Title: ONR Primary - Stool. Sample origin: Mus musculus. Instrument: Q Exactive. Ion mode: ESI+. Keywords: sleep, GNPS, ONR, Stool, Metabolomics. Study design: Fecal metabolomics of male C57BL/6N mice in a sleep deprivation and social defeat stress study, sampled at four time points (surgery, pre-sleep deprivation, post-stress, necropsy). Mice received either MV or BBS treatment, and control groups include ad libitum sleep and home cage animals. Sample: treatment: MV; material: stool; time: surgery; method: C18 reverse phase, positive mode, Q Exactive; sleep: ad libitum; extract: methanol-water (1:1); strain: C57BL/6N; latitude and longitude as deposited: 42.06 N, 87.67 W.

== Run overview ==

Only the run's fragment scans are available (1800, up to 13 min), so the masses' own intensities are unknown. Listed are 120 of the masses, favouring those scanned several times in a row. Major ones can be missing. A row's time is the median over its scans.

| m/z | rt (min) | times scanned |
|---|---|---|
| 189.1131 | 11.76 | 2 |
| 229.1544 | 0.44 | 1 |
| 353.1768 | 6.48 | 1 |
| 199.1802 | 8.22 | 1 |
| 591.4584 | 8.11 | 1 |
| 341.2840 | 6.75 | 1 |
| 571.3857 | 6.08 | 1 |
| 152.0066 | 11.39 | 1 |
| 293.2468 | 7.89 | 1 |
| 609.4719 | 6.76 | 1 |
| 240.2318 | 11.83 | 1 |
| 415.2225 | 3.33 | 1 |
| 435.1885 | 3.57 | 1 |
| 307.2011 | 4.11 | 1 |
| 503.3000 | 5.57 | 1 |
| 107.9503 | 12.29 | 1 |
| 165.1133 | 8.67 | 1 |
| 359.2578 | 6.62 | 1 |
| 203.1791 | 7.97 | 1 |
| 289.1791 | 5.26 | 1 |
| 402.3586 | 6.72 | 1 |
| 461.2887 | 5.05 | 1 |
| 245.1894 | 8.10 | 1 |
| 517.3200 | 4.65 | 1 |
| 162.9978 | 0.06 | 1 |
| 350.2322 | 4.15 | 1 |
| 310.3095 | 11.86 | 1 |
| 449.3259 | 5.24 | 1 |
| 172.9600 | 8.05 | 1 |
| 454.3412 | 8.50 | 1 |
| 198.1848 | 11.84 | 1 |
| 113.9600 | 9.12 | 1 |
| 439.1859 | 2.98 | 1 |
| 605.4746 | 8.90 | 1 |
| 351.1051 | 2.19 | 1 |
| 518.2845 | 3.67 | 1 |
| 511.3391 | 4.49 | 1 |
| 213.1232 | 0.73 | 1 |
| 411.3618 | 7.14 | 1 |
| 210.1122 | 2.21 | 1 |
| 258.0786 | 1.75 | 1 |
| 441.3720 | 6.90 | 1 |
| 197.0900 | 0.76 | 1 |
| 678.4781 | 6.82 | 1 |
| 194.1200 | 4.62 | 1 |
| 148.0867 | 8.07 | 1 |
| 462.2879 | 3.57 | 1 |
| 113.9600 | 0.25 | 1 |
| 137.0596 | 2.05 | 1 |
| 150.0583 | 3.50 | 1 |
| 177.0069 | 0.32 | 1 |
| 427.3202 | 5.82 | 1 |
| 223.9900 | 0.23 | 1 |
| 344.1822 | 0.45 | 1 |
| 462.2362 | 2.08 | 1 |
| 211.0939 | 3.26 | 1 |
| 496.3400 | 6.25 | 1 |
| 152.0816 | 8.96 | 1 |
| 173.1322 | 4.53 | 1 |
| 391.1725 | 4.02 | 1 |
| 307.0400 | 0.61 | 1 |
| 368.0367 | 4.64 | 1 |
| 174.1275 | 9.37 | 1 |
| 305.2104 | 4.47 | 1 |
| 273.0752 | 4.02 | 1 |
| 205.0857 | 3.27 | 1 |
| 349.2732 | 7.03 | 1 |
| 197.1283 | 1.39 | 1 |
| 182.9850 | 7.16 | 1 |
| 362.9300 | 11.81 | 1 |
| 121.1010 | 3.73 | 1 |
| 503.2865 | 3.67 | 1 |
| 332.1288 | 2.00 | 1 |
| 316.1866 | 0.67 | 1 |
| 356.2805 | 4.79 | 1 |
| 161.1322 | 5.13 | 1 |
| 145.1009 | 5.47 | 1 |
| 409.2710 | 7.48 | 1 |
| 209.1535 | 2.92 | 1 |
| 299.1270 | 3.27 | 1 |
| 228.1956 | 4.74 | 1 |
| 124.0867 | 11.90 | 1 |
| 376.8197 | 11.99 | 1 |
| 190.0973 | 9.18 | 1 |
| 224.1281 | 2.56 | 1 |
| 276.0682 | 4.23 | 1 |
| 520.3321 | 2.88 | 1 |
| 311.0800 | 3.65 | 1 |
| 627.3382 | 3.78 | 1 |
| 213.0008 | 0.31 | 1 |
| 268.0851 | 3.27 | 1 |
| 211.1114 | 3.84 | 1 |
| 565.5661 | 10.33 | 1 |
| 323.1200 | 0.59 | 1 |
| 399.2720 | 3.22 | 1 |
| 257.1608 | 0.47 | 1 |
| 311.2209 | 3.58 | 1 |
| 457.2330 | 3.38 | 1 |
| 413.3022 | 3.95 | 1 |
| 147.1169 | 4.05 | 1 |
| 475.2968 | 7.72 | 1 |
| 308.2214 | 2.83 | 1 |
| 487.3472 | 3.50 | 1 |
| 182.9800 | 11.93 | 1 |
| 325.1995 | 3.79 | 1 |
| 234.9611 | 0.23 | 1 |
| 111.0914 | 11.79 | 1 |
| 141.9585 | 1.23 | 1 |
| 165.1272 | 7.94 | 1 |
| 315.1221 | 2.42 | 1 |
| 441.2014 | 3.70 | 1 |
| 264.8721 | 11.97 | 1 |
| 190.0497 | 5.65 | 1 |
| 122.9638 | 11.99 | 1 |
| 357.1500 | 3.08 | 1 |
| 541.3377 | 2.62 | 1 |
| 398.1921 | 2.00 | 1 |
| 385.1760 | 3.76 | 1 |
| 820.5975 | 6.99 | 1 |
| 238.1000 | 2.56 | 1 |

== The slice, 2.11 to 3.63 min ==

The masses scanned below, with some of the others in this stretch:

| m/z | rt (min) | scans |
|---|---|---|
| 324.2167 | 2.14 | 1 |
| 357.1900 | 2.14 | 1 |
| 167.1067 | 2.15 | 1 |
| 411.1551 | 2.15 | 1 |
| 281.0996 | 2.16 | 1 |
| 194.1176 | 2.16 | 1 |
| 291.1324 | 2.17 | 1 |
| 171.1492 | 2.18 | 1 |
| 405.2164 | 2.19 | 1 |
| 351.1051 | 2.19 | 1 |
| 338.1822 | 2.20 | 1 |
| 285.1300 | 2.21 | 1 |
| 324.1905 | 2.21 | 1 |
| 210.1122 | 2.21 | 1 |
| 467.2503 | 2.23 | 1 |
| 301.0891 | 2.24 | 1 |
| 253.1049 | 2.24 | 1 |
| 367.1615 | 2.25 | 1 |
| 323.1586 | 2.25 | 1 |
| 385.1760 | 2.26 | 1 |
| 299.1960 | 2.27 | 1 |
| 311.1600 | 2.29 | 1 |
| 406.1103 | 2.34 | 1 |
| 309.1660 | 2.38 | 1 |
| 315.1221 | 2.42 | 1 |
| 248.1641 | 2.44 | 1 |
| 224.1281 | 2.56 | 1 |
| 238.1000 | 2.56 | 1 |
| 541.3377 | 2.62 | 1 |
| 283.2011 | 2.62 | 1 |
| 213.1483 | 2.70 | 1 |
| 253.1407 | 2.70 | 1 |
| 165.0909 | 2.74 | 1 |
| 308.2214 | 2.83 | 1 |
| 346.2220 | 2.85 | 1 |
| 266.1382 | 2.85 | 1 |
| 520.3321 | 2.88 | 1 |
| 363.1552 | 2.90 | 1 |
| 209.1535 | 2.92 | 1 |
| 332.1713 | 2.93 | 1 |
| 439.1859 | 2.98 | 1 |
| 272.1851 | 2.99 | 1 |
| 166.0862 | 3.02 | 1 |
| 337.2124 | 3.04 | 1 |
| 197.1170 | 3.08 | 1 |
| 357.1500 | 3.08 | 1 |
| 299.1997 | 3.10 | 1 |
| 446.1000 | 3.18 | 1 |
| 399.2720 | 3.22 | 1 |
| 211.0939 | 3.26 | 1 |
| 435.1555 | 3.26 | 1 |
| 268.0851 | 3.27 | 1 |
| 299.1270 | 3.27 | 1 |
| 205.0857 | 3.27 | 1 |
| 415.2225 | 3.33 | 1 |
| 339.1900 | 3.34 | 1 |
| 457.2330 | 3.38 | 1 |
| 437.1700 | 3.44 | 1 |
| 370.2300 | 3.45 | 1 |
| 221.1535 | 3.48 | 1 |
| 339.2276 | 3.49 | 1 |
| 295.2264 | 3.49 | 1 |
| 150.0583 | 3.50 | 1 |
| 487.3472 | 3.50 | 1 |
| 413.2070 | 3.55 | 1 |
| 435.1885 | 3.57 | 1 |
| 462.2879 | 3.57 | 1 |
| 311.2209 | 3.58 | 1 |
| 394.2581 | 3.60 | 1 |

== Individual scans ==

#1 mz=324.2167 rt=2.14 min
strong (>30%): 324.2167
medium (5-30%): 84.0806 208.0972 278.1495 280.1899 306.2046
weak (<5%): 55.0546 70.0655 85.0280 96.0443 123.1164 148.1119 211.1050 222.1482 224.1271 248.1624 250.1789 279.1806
Ion formula C18H30NO4+; adduct and structure open.

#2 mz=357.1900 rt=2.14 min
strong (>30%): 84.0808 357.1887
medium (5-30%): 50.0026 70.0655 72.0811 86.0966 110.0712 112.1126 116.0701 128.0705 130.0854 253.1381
Fragments with one fitting formula: 128.0705 C6H10NO2+, 116.0701 C5H10NO2+, 112.1126 C7H14N+, 110.0712 C5H8N3+, 86.0966 C5H12N+, 84.0808 C5H10N+, 72.0811 C4H10N+, 70.0655 C4H8N+. Commonly read as 110.0712 (histidine immonium), 86.0966 (leucine or isoleucine immonium), 84.0808 (lysine or pipecolate immonium), though other structures fit. Formula: undetermined. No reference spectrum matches.

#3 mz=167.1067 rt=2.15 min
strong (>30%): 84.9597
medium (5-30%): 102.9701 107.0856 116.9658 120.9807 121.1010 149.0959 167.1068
Ion formula C10H15O2+; adduct and structure open. A better scan would help confirm this. Much of the strong signal is not assigned to this ion.

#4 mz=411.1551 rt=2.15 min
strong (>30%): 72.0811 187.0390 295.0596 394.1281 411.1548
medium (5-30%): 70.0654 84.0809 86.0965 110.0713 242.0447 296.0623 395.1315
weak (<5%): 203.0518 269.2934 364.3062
Mass differences fit NH3 to 394.1281. Formula candidates: C22H23N2O6+, score 0.80; C20H25ClN4NaO2+, score 0.13. Assuming C22H23N2O6+: assigned ions: 394.1281 C22H20NO6+, 295.0596 C17H11O5+, 242.0447 C13H8NO4+, 187.0390 C11H7O3+, 86.0965 C5H12N+, 84.0809 C5H10N+, 72.0811 C4H10N+, 70.0654 C4H8N+. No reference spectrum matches.

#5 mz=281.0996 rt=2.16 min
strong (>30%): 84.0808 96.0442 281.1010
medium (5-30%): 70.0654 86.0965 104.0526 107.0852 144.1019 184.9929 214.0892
Fragments with one fitting formula: 144.1019 C7H14NO2+, 107.0852 C8H11+, 96.0442 C5H6NO+, 86.0965 C5H12N+, 84.0808 C5H10N+, 70.0654 C4H8N+. Commonly read as 86.0965 (leucine or isoleucine immonium), 84.0808 (lysine or pipecolate immonium), 70.0654 (proline immonium), though other structures fit. Formula: undetermined. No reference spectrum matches.

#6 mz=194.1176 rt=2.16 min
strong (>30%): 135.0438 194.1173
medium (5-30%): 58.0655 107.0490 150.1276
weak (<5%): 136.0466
Tentatively (4-carboxyphenyl)methyl-trimethylazanium, C[N+](C)(C)Cc1ccc(C(=O)O)cc1 or a related isomer (C11H16NO2, [M]+). Estimated probability 0.52.
Ranked candidates for C11H16NO2 [M]+:
- 49% (4-carboxyphenyl)methyl-trimethylazanium, C[N+](C)(C)Cc1ccc(C(=O)O)cc1
- 6% (3-carboxyphenyl)methyl-trimethylazanium, C[N+](C)(C)Cc1cccc(C(=O)O)c1
- 45% something else
Peaks:
- 58.0655: C3H8N+
- 107.0490: C7H7O+ loss of C4H9NO
- 135.0438: C8H7O2+ loss of C3H9N
- 150.1276: C10H16N+ loss of CO2
- 194.1173: precursor

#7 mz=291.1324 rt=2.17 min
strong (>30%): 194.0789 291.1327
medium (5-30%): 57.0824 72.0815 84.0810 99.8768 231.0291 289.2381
Tentative composition C13H20N2NaO4+. Estimated probability 0.72.
Ranked candidates for C13H20N2O4 [M+Na]+:
- 21% CC(=O)N1CCCC(C(=O)N2CCCC2C(=O)O)C1
- 6% CC(=O)N1CCC(C(=O)N2CCCC2C(=O)O)CC1
- 73% something else
Peaks:
- 72.0815: C4H10N+
- 84.0810: C5H10N+
- 194.0789: C8H13NNaO3+ loss of C5H7NO
- 291.1327: precursor

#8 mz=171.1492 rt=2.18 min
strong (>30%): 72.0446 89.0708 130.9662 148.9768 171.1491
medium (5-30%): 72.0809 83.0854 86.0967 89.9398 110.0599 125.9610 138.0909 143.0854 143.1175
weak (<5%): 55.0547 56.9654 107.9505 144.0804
[M+H]+ of C9H18N2O; best candidate, uncertain: 3-Cyclohexyl-1,1-dimethylurea, CN(C)C(=O)NC1CCCCC1. Estimated probability 0.58.
Ranked candidates for C9H18N2O [M+H]+:
- 58% 3-Cyclohexyl-1,1-dimethylurea, CN(C)C(=O)NC1CCCCC1
- 42% something else
Peaks:
- 55.0547: C4H7+
- 72.0446: C3H6NO+ loss of C6H13N
- 72.0809: C4H10N+ loss of C5H9NO
- 83.0854: C6H11+ loss of C3H8N2O
- 86.0967: C5H12N+ loss of C4H7NO
- 89.0708: C3H9N2O+ loss of C6H10
- 143.1175: C7H15N2O+ loss of C2H4
- 171.1491: precursor

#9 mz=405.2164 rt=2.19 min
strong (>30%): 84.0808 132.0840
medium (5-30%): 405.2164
Fragments with one fitting formula: 84.0808 C5H10N+. Commonly read as 84.0808 (lysine or pipecolate immonium), though other structures fit. Formula candidates: C17H33N4O5S+, score 0.20. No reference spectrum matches.

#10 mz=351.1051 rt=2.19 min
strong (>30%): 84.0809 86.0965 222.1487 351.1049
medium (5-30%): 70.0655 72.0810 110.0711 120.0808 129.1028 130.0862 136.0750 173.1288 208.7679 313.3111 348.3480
Fragments with one fitting formula: 173.1288 C8H17N2O2+, 130.0862 C6H12NO2+, 129.1028 C6H13N2O+, 120.0808 C8H10N+, 110.0711 C5H8N3+, 86.0965 C5H12N+, 84.0809 C5H10N+, 72.0810 C4H10N+, 70.0655 C4H8N+. Commonly read as 86.0965 (leucine or isoleucine immonium), 84.0809 (lysine or pipecolate immonium), 70.0655 (proline immonium), though other structures fit. Formula: undetermined. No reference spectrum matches.

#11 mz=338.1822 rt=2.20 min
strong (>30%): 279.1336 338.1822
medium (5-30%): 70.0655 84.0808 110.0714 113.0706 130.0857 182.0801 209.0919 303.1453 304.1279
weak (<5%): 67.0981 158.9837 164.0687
Mass differences fit H2O + NH3 to 303.1453. Fragments with one fitting formula: 113.0706 C5H9N2O+, 110.0714 C5H8N3+, 84.0808 C5H10N+, 70.0655 C4H8N+. Commonly read as 110.0714 (histidine immonium), 84.0808 (lysine or pipecolate immonium), 70.0655 (proline immonium), though other structures fit. Formula candidates: C15H24N5O4+, score 0.32. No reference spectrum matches.

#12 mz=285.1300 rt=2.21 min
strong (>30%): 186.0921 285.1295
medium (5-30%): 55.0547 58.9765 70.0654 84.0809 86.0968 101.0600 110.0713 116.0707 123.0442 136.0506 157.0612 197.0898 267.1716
Fragments with one fitting formula: 116.0707 C5H10NO2+, 110.0713 C5H8N3+, 101.0600 C5H9O2+, 84.0809 C5H10N+, 70.0654 C4H8N+, 55.0547 C4H7+. Commonly read as 110.0713 (histidine immonium), 84.0809 (lysine or pipecolate immonium), 70.0654 (proline immonium), though other structures fit. Formula: undetermined. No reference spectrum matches.

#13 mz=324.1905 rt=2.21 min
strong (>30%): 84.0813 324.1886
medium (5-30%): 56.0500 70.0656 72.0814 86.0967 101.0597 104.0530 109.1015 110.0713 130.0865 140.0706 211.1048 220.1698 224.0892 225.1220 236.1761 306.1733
Tentative composition C14H27N3NaO4+. A better scan would help confirm this. Estimated probability 0.68.
Peaks:
- 56.0500: C3H6N+
- 70.0656: C4H8N+
- 72.0814: C4H10N+
- 84.0813: C5H10N+
- 86.0967: C5H12N+
- 101.0597: C5H9O2+
- 109.1015: C8H13+
- 110.0713: C5H8N3+
- 130.0865: C6H12NO2+
- 140.0706: C7H10NO2+
- 211.1048: C8H16N2NaO3+
- 224.0892: C9H15NNaO4+
- 236.1761: C13H22N3O+
- 324.1886: precursor

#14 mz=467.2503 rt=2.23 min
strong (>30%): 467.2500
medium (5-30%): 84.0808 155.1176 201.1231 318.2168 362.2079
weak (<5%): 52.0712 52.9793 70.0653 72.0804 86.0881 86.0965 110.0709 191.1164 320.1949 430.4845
Tentative composition C22H35N4O7+. A better scan would help confirm this. Estimated probability 0.74.
Peaks:
- 70.0653: C4H8N+
- 72.0804: C4H10N+
- 84.0808: C5H10N+
- 86.0965: C5H12N+
- 110.0709: C5H8N3+
- 155.1176: C8H15N2O+
- 201.1231: C9H17N2O3+
- 318.2168: C18H28N3O2+
- 362.2079: C19H28N3O4+
- 467.2500: precursor

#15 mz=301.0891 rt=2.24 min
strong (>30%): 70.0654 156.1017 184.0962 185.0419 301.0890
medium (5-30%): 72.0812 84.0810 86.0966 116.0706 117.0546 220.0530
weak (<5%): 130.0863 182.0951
Fragments with one fitting formula: 117.0546 C5H9O3+, 116.0706 C5H10NO2+, 86.0966 C5H12N+, 84.0810 C5H10N+, 72.0812 C4H10N+, 70.0654 C4H8N+. Commonly read as 84.0810 (lysine or pipecolate immonium), 70.0654 (proline immonium), though other structures fit. Formula: undetermined. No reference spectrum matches.

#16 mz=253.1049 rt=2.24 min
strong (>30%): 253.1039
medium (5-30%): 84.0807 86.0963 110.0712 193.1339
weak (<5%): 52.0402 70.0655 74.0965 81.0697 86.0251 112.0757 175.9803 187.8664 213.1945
Fragments with one fitting formula: 112.0757 C6H10NO+, 110.0712 C5H8N3+, 86.0963 C5H12N+, 84.0807 C5H10N+, 81.0697 C6H9+, 74.0965 C4H12N+, 70.0655 C4H8N+. Commonly read as 110.0712 (histidine immonium), 86.0963 (leucine or isoleucine immonium), 84.0807 (lysine or pipecolate immonium), though other structures fit. Formula: undetermined. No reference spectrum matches.

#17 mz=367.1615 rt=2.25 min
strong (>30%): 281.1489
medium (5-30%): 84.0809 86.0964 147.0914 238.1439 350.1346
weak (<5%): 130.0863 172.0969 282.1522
Tentative composition C16H23N4O6+. A better scan would help confirm this. Estimated probability 0.76.
Peaks:
- 84.0809: C5H10N+
- 86.0964: C5H12N+
- 130.0863: C6H12NO2+
- 147.0914: C9H11N2+
- 172.0969: C8H14NO3+
- 238.1439: C13H20NO3+
- 281.1489: C14H21N2O4+ loss of C2H2N2O2
- 350.1346: C16H20N3O6+ loss of NH3

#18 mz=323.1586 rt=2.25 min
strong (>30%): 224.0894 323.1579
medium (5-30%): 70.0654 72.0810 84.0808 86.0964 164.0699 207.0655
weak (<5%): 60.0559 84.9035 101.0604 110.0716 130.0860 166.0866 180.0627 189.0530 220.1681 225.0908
Tentative composition C14H24N2NaO5+. Estimated probability 0.67.
Peaks:
- 70.0654: C4H8N+
- 72.0810: C4H10N+
- 84.0808: C5H10N+
- 86.0964: C5H12N+
- 101.0604: C5H9O2+
- 130.0860: C6H12NO2+
- 164.0699: C9H10NO2+
- 166.0866: C9H12NO2+
- 180.0627: C7H11NNaO3+
- 189.0530: C9H10NaO3+
- 207.0655: C11H11O4+
- 224.0894: C9H15NNaO4+ loss of C5H9NO
- 323.1579: precursor

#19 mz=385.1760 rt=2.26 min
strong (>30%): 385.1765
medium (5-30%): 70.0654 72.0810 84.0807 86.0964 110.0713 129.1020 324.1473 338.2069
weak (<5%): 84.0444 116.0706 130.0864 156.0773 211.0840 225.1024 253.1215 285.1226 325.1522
Tentative composition C21H25N2O5+. A better scan would help confirm this. Estimated probability 0.68.
Peaks:
- 70.0654: C4H8N+
- 72.0810: C4H10N+
- 84.0444: C4H6NO+
- 84.0807: C5H10N+
- 86.0964: C5H12N+
- 116.0706: C5H10NO2+
- 129.1020: C6H13N2O+
- 130.0864: C6H12NO2+
- 211.0840: C10H13NO4+•
- 225.1024: C14H13N2O+
- 253.1215: C17H17O2+
- 285.1226: C16H17N2O3+
- 324.1473: C19H20N2O3+•
- 385.1765: precursor

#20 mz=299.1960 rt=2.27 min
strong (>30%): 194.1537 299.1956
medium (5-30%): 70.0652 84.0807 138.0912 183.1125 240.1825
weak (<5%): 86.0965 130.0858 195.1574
Tentative composition C15H27N2O4+. Estimated probability 0.89.
Peaks:
- 70.0652: C4H8N+
- 84.0807: C5H10N+
- 86.0965: C5H12N+
- 130.0858: C6H12NO2+
- 138.0912: C8H12NO+
- 183.1125: C9H15N2O2+
- 194.1537: C12H20NO+
- 299.1956: precursor

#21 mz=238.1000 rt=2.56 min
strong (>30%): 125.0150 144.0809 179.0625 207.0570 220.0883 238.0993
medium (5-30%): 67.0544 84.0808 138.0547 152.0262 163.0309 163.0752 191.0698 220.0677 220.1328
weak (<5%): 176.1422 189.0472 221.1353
C13H17ClNO+; most likely C13H16ClNO as [M+H]+. No structure assigned. Estimated probability 0.91.
Peaks:
- 67.0544: C5H7+
- 84.0808: C5H10N+
- 125.0150: C7H6Cl+
- 144.0809: C10H10N+ loss of C3H7ClO
- 152.0262: C8H7ClN+ loss of C5H10O
- 163.0309: C10H8Cl+ loss of C3H9NO
- 179.0625: C11H12Cl+ loss of C2H5NO
- 189.0472: C12H10Cl+
- 207.0570: C12H12ClO+ loss of CH5N
- 220.0883: C13H15ClN+ loss of H2O
- 238.0993: precursor

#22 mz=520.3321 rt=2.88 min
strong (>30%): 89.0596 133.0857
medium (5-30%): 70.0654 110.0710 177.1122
Ion formula C22H50NO12+; adduct and structure open. Estimated probability 0.98. Class: Organooxygen compounds.
Peaks:
- 89.0596: C4H9O2+
- 133.0857: C6H13O3+
- 177.1122: C8H17O4+

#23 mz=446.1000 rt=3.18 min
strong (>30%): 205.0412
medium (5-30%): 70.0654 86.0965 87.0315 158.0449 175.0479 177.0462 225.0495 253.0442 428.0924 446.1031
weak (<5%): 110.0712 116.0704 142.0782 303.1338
Ion C18H14F2N7O5+; neutral C18H13F2N7O5, RDBE 15; structure open.
Peaks:
- 70.0654: C4H8N+
- 110.0712: C5H8N3+
- 428.0924: C18H12F2N7O4+ loss of H2O
- 446.1031: precursor

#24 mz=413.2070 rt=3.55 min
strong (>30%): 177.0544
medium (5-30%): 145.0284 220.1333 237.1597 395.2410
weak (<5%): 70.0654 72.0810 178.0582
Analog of Diferuloyl putrescine (COc1cc(C=CC(=O)NCCCCNC(=O)C=Cc2ccc(O)c(OC)c2)ccc1O); mass difference -27.9949, -CO. 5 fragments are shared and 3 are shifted. Formula C23H28N2O5, [M+H]+. The link is tentative.
Peaks:
- 145.0284: C9H5O2+
- 177.0544: C10H9O3+
- 220.1333: C13H18NO2+
- 237.1597: C13H21N2O2+

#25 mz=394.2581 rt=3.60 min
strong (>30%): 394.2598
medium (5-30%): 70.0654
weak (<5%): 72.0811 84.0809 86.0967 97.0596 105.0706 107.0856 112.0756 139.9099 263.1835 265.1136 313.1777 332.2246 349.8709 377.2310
Ion formula C22H36NO5+; adduct and structure open. Estimated probability 0.91.
Peaks:
- 70.0654: C4H8N+
- 72.0811: C4H10N+
- 84.0809: C5H10N+
- 86.0967: C5H12N+
- 105.0706: C8H9+
- 107.0856: C8H11+
- 112.0756: C6H10NO+
- 377.2310: C22H33O5+ loss of NH3
- 394.2598: precursor

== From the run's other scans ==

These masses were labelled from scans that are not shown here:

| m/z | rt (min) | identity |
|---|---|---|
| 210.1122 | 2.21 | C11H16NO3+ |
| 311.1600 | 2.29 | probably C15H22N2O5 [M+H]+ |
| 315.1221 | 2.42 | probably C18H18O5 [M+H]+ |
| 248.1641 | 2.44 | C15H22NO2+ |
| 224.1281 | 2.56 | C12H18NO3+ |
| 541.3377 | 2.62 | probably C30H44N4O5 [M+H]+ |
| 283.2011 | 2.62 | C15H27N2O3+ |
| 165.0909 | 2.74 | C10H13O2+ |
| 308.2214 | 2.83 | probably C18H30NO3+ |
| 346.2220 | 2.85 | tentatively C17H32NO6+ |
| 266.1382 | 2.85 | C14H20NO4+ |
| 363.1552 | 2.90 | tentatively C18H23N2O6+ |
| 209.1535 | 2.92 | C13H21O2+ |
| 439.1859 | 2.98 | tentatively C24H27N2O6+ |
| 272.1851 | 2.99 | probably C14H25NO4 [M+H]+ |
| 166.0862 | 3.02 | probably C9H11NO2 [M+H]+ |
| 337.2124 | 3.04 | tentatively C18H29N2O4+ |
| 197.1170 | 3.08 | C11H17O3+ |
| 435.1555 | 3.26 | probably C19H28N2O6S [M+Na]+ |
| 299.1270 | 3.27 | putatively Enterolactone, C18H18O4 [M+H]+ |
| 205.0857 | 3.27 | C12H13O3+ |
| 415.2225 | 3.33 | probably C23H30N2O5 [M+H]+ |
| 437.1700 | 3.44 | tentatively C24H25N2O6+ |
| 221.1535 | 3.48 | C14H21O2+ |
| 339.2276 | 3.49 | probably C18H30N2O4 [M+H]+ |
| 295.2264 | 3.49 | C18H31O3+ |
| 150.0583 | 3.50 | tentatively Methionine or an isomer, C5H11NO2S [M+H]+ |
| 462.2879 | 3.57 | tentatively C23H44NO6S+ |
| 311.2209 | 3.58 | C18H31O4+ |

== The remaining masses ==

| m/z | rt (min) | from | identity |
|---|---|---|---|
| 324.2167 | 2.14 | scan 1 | probably C18H30NO4+ |
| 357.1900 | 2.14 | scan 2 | not assigned |
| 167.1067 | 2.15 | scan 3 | probably C10H15O2+ (the spectrum may be mixed) |
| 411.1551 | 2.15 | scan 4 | not assigned |
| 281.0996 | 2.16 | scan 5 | not assigned |
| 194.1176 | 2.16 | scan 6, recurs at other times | tentatively (4-carboxyphenyl)methyl-trimethylazanium or an isomer, C11H16NO2 [M]+, usually a lab contaminant (perhaps background, or a peak's tail) |
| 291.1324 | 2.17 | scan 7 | tentatively C13H20N2NaO4+ |
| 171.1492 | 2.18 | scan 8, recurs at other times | tentatively 3-Cyclohexyl-1,1-dimethylurea, C9H18N2O [M+H]+ (perhaps background, or a peak's tail) |
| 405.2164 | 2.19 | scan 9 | not assigned |
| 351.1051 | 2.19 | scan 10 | not assigned |
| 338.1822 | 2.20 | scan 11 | not assigned |
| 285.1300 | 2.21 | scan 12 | not assigned |
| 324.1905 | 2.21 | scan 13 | tentatively C14H27N3NaO4+ |
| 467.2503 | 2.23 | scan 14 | tentatively C22H35N4O7+ |
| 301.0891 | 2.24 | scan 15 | not assigned |
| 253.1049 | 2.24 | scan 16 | not assigned |
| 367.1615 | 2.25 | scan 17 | tentatively C16H23N4O6+ |
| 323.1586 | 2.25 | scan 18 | tentatively C14H24N2NaO5+ |
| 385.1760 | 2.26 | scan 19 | tentatively C21H25N2O5+ |
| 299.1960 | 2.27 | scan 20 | tentatively C15H27N2O4+ |
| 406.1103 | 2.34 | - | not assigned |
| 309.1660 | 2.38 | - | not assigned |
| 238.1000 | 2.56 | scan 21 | probably C13H16ClNO [M+H]+ |
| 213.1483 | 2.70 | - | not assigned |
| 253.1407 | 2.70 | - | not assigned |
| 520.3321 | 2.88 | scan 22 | C22H50NO12+ |
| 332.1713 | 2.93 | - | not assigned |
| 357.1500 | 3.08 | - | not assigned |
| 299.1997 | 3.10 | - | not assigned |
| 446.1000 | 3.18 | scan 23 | C18H14F2N7O5+ |
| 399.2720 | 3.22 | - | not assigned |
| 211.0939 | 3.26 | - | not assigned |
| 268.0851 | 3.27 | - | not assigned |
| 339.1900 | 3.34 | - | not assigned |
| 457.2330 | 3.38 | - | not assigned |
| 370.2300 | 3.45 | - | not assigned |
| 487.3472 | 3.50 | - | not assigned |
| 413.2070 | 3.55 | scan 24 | probably C23H28N2O5 [M+H]+ |
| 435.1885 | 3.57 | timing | probably [M+Na]+ of the molecule that gives 413.2070 (C23H28N2O5) |
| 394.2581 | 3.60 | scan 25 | C22H36NO5+ |

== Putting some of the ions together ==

- At 3.55 min, 2 masses probably come from one molecule, C23H28N2O5: 413.2070 [M+H]+ and 435.1885 [M+Na]+.